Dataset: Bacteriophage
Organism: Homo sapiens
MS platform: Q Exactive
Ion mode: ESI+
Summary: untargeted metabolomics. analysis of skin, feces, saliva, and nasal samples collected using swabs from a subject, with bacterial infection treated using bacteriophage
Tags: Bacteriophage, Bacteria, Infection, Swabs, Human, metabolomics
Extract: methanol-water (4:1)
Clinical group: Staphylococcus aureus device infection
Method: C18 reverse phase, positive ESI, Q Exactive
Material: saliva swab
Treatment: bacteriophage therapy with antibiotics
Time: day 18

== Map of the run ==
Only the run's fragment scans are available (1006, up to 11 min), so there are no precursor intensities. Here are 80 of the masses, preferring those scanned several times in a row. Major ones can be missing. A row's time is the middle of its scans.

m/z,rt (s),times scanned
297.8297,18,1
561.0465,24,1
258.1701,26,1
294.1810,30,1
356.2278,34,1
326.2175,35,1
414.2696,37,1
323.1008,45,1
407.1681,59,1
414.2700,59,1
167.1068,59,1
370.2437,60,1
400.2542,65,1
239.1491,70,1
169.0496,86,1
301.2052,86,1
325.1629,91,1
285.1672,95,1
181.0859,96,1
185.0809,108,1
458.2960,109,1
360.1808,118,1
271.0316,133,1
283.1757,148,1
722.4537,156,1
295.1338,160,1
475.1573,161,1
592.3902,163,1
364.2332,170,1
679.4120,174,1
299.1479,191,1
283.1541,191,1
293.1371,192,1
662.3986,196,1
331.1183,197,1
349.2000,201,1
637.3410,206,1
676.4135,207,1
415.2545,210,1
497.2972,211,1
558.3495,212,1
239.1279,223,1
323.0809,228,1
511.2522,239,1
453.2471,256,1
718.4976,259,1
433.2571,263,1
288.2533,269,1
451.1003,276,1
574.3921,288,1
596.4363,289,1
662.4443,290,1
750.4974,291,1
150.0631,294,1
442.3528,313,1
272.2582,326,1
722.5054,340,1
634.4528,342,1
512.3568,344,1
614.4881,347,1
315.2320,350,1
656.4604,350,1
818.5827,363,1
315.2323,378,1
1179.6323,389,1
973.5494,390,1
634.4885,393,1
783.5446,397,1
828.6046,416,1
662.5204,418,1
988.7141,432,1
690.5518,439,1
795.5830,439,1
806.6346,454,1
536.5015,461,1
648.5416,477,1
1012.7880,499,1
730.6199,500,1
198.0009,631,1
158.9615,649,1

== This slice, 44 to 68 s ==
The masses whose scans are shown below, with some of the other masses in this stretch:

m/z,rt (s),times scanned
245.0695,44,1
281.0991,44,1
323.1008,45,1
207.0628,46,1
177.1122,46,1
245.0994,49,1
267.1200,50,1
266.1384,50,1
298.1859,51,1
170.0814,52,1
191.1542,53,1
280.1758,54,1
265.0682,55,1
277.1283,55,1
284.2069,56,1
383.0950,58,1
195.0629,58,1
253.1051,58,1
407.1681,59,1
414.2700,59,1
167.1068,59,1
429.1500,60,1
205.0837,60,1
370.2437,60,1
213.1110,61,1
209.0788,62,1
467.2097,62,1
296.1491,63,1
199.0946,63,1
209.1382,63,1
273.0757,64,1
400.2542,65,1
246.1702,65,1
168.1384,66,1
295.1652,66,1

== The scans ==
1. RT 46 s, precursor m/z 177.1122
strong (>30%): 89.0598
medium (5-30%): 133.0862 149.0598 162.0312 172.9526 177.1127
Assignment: The ion is C8H17O4+. Estimated probability 0.99.
Annotated peaks:
- 177.1127 C8H17O4+ precursor
- 133.0862 C6H13O3+
- 89.0598 C4H9O2+

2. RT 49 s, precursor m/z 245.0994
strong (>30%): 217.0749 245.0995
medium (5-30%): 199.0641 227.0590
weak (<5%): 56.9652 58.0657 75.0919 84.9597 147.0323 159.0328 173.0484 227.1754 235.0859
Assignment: The ion is C9H18NaO6+. This ion alone may not settle the call.

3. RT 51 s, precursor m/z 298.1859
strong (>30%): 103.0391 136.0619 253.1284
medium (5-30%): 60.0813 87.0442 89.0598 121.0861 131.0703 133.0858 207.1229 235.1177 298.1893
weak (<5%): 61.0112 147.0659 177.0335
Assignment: Tentative composition C12H28NO7+. This ion alone may not settle the call. Estimated probability 0.69.
Annotated peaks:
- 298.1893 C12H28NO7+ precursor
- 253.1284 C10H21O7+
- 235.1177 C10H19O6+
- 207.1229 C9H19O5+
- 147.0659 C6H11O4+
- 133.0858 C6H13O3+
- 131.0703 C6H11O3+
- 121.0861 C5H13O3+
- 103.0391 C4H7O3+
- 89.0598 C4H9O2+
- 87.0442 C4H7O2+
- 60.0813 C3H10N+

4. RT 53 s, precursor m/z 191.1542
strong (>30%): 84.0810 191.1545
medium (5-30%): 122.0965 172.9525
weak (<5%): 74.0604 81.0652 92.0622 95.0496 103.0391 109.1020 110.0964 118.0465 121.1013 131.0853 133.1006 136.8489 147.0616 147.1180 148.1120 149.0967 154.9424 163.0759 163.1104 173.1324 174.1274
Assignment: Tentative composition C12H19N2+. A better scan would help confirm this. Estimated probability 0.90.
Annotated peaks:
- 191.1545 C12H19N2+ precursor
- 174.1274 C12H16N+
- 148.1120 C10H14N+
- 133.1006 C10H13+
- 131.0853 C10H11+
- 122.0965 C8H12N+
- 121.1013 C9H13+
- 110.0964 C7H12N+
- 109.1020 C8H13+
- 84.0810 C5H10N+

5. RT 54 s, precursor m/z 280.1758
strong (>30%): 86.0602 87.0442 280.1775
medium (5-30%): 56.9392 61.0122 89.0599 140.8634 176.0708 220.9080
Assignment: Likely formula C12H25NO6 ([M+H]+, ion C12H26NO6+). Estimated probability 0.93.
Annotated peaks:
- 280.1775 C12H26NO6+ precursor
- 89.0599 C4H9O2+
- 87.0442 C4H7O2+
- 86.0602 C4H8NO+
Ranked candidates for C12H25NO6 [M+H]+:
- 0.36 NCCCC(=O)OCCOCCOCCOCCO
- 0.08 CC(=O)NCCOCCOCCOCCOCCO (in silico)
- 0.05 4-[2-[2-[2-(2-hydroxyethoxy)ethoxy]ethoxy]ethoxy]butanamide, NC(=O)CCCOCCOCCOCCOCCO
- 0.51 none of these

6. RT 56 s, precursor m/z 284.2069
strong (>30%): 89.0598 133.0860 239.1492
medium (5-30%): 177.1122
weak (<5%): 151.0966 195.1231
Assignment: [M+NH4]+ of C12H26O6; best candidate, uncertain: 3,6,9,12,15-Pentaoxaheptadecan-1-ol, CCOCCOCCOCCOCCOCCO. Estimated probability 0.55. Class: Organooxygen compounds.
Annotated peaks:
- 239.1492 C10H23O6+
- 195.1231 C8H19O5+
- 151.0966 C6H15O4+
- 133.0860 C6H13O3+
- 89.0598 C4H9O2+
Ranked candidates for C12H26O6 [M+NH4]+:
- 0.55 3,6,9,12,15-Pentaoxaheptadecan-1-ol, CCOCCOCCOCCOCCOCCO
- 0.45 none of these

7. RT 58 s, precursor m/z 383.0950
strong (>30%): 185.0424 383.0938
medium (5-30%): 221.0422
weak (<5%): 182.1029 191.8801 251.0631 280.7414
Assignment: Tentative composition C15H20NaO10+. Estimated probability 0.88.
Annotated peaks:
- 383.0938 C15H20NaO10+ precursor
- 221.0422 C9H10NaO5+
- 185.0424 C6H10NaO5+
Ranked candidates for C15H20O10 [M+Na]+:
- 0.17 Benzoic acid + 1O, 2MeO, O-Hex, COc1cc(C(=O)OC2OC(CO)C(O)C(O)C2O)cc(OC)c1O
- 0.10 COc1cc(C(=O)OC2OC(CO)C(O)C(O)C2O)cc(O)c1OC
- 0.08 Glucosyringic acid, COc1cc(C(=O)O)cc(OC)c1OC1OC(CO)C(O)C(O)C1O
- 0.06 COc1cc(C(=O)O)cc(CO)c1OC1OC(CO)C(O)C(O)C1O
- 0.04 COc1cc(C(=O)OC2C(O)C(O)C(O)C(O)C2O)cc(OC)c1O
- 0.55 none of these

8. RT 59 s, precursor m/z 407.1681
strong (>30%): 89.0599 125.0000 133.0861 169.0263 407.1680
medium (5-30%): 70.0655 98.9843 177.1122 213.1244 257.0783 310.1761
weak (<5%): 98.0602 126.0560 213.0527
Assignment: Likely formula C14H31O11P ([M+H]+, ion C14H32O11P+). Estimated probability 0.99. Class: Organic phosphoric acids and derivatives.
Annotated peaks:
- 407.1680 C14H32O11P+ precursor
- 257.0783 C8H18O7P+
- 213.1244 C8H22O4P+
- 213.0527 C6H14O6P+
- 177.1122 C8H17O4+
- 169.0263 C4H10O5P+
- 133.0861 C6H13O3+
- 125.0000 C2H6O4P+
- 98.9843 H4O4P+
- 89.0599 C4H9O2+
Ranked candidates for C14H31O11P [M+H]+:
- 0.20 O=P(O)(O)OCCOCCOCCOCCOCCOCCOCCO (in silico)
- 0.80 none of these

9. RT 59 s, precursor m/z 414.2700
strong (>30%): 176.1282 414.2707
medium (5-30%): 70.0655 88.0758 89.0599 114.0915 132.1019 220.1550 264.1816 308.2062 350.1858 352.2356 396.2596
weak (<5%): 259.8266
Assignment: Likely formula C18H39NO9 ([M+H]+, ion C18H40NO9+). Estimated probability 0.82.
Annotated peaks:
- 414.2707 C18H40NO9+ precursor
- 396.2596 C18H38NO8+
- 308.2062 C14H30NO6+
- 264.1816 C12H26NO5+
- 220.1550 C10H22NO4+
- 176.1282 C8H18NO3+
- 132.1019 C6H14NO2+
- 114.0915 C6H12NO+
- 89.0599 C4H9O2+
- 88.0758 C4H10NO+
- 70.0655 C4H8N+
Ranked candidates for C18H39NO9 [M+H]+:
- 0.34 OCCOCCOCCNCCOCCOCCOCCOCCOCCO
- 0.21 OCCOCCOCCOCCNCCOCCOCCOCCOCCO
- 0.05 OCCOCCNCCOCCOCCOCCOCCOCCOCCO
- 0.40 none of these

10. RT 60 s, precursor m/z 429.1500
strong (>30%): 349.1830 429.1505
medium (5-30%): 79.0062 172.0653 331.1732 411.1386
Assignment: Comes out with scan 8, and the two masses fit one molecule, C14H31O11P, as [M+H]+ there and [M+Na]+ here. The ion is then C14H31NaO11P+.
Annotated peaks:
- 429.1505 C14H31NaO11P+ precursor
- 411.1386 C14H29NaO10P+
- 349.1830 C14H30NaO8+
- 331.1732 C14H28NaO7+

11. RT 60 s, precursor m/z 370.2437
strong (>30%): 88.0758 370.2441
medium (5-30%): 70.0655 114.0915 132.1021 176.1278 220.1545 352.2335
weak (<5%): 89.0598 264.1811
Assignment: The ion is C16H36NO8+. Estimated probability 0.99.
Annotated peaks:
- 370.2441 C16H36NO8+ precursor
- 352.2335 C16H34NO7+
- 264.1811 C12H26NO5+
- 220.1545 C10H22NO4+
- 176.1278 C8H18NO3+
- 132.1021 C6H14NO2+
- 114.0915 C6H12NO+
- 89.0598 C4H9O2+
- 88.0758 C4H10NO+
- 70.0655 C4H8N+

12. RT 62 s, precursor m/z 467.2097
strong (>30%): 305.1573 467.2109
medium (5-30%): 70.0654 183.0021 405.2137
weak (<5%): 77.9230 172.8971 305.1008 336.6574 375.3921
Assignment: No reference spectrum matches. Formula: undetermined. Precursor loses C6H10O5 to 305.1573. Small ions: 70.0654 C4H8N+.

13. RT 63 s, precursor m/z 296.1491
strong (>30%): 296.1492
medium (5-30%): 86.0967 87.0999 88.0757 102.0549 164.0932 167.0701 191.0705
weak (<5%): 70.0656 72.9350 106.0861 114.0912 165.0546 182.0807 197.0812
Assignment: Tentative composition C15H22NO5+. Estimated probability 0.55.
Annotated peaks:
- 296.1492 C15H22NO5+ precursor
- 197.0812 C10H13O4+
- 191.0705 C11H11O3+
- 182.0807 C9H12NO3+
- 167.0701 C9H11O3+
- 165.0546 C9H9O3+
- 114.0912 C6H12NO+
- 106.0861 C4H12NO2+
- 102.0549 C4H8NO2+
- 88.0757 C4H10NO+
- 86.0967 C5H12N+
- 70.0656 C4H8N+

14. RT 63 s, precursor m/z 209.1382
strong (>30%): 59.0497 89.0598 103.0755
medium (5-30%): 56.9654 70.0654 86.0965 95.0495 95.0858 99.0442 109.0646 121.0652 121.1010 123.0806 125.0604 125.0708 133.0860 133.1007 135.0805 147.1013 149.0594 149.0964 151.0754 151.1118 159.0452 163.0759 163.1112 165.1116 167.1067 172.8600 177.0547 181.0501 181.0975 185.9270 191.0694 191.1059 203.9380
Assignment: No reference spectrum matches. Formula: undetermined. Small ions: 147.1013 C7H15O3+, 133.0860 C6H13O3+, 125.0708 C6H9N2O+, 103.0755 C5H11O2+, 89.0598 C4H9O2+, 86.0965 C5H12N+, 70.0654 C4H8N+, 59.0497 C3H7O+. Often a marker: 133.0860 (polyethylene glycol unit), 89.0598 (polyethylene glycol unit); isomers are possible.

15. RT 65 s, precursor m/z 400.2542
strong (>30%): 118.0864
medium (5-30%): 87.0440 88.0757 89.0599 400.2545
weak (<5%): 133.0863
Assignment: Tentative composition C17H38NO9+. The call may need more than this one scan. Estimated probability 0.57.
Annotated peaks:
- 400.2545 C17H38NO9+ precursor
- 133.0863 C6H13O3+
- 89.0599 C4H9O2+
- 87.0440 C4H7O2+

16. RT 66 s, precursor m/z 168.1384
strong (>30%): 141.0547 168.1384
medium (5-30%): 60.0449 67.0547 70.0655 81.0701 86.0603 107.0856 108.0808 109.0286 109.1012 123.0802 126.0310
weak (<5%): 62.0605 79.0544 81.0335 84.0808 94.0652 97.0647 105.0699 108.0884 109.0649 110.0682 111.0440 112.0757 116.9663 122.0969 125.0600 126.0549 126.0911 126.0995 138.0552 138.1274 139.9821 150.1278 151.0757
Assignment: The ion is C10H18NO+. A better scan would help confirm this. Estimated probability 0.97.
Annotated peaks:
- 168.1384 C10H18NO+ precursor
- 150.1278 C10H16N+
- 138.1274 C9H16N+
- 126.0911 C7H12NO+
- 123.0802 C8H11O+
- 122.0969 C8H12N+
- 112.0757 C6H10NO+
- 109.1012 C8H13+
- 109.0649 C7H9O+
- 108.0808 C7H10N+
- 107.0856 C8H11+
- 105.0699 C8H9+
- 97.0647 C6H9O+
- 94.0652 C6H8N+
- 86.0603 C4H8NO+
- 84.0808 C5H10N+
- 81.0701 C6H9+
- 81.0335 C5H5O+
- 79.0544 C6H7+
- 70.0655 C4H8N+
- 67.0547 C5H7+
- 62.0605 C2H8NO+
- 60.0449 C2H6NO+

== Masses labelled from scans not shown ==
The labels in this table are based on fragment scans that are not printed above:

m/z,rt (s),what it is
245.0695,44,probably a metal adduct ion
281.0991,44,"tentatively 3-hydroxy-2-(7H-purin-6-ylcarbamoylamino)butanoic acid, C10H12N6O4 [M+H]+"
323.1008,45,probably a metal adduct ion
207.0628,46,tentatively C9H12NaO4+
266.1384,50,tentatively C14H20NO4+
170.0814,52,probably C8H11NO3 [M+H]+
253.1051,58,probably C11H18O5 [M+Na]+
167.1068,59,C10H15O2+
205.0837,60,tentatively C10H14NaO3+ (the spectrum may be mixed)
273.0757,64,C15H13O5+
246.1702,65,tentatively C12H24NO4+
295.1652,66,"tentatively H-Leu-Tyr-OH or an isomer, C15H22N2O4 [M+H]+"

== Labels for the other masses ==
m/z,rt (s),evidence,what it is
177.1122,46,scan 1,C8H17O4+
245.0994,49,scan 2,probably C9H18NaO6+
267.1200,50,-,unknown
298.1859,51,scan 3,tentatively C12H28NO7+
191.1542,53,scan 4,tentatively C12H19N2+
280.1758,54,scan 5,probably C12H25NO6 [M+H]+
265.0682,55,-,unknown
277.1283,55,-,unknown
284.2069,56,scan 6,"tentatively 3,6,9,12,15-Pentaoxaheptadecan-1-ol, C12H26O6 [M+NH4]+, usually a lab contaminant"
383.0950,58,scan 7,tentatively C15H20NaO10+
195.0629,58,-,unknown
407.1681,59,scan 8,probably C14H31O11P [M+H]+
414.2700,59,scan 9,"probably C18H39NO9 [M+H]+, in a PEG-type series, so probably a contaminant"
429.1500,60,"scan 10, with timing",probably [M+Na]+ of the molecule that gives 407.1681 (C14H31O11P)
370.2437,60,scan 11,"C16H36NO8+, in a PEG-type series, so probably a contaminant"
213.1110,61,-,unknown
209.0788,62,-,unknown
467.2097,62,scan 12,unknown
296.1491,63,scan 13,tentatively C15H22NO5+
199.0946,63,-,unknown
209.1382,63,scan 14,unknown
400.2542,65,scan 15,tentatively C17H38NO9+
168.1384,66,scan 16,probably C10H18NO+

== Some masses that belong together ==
- At 59 s, 2 masses probably come from one molecule, C14H31O11P: 407.1681 [M+H]+ and 429.1500 [M+Na]+.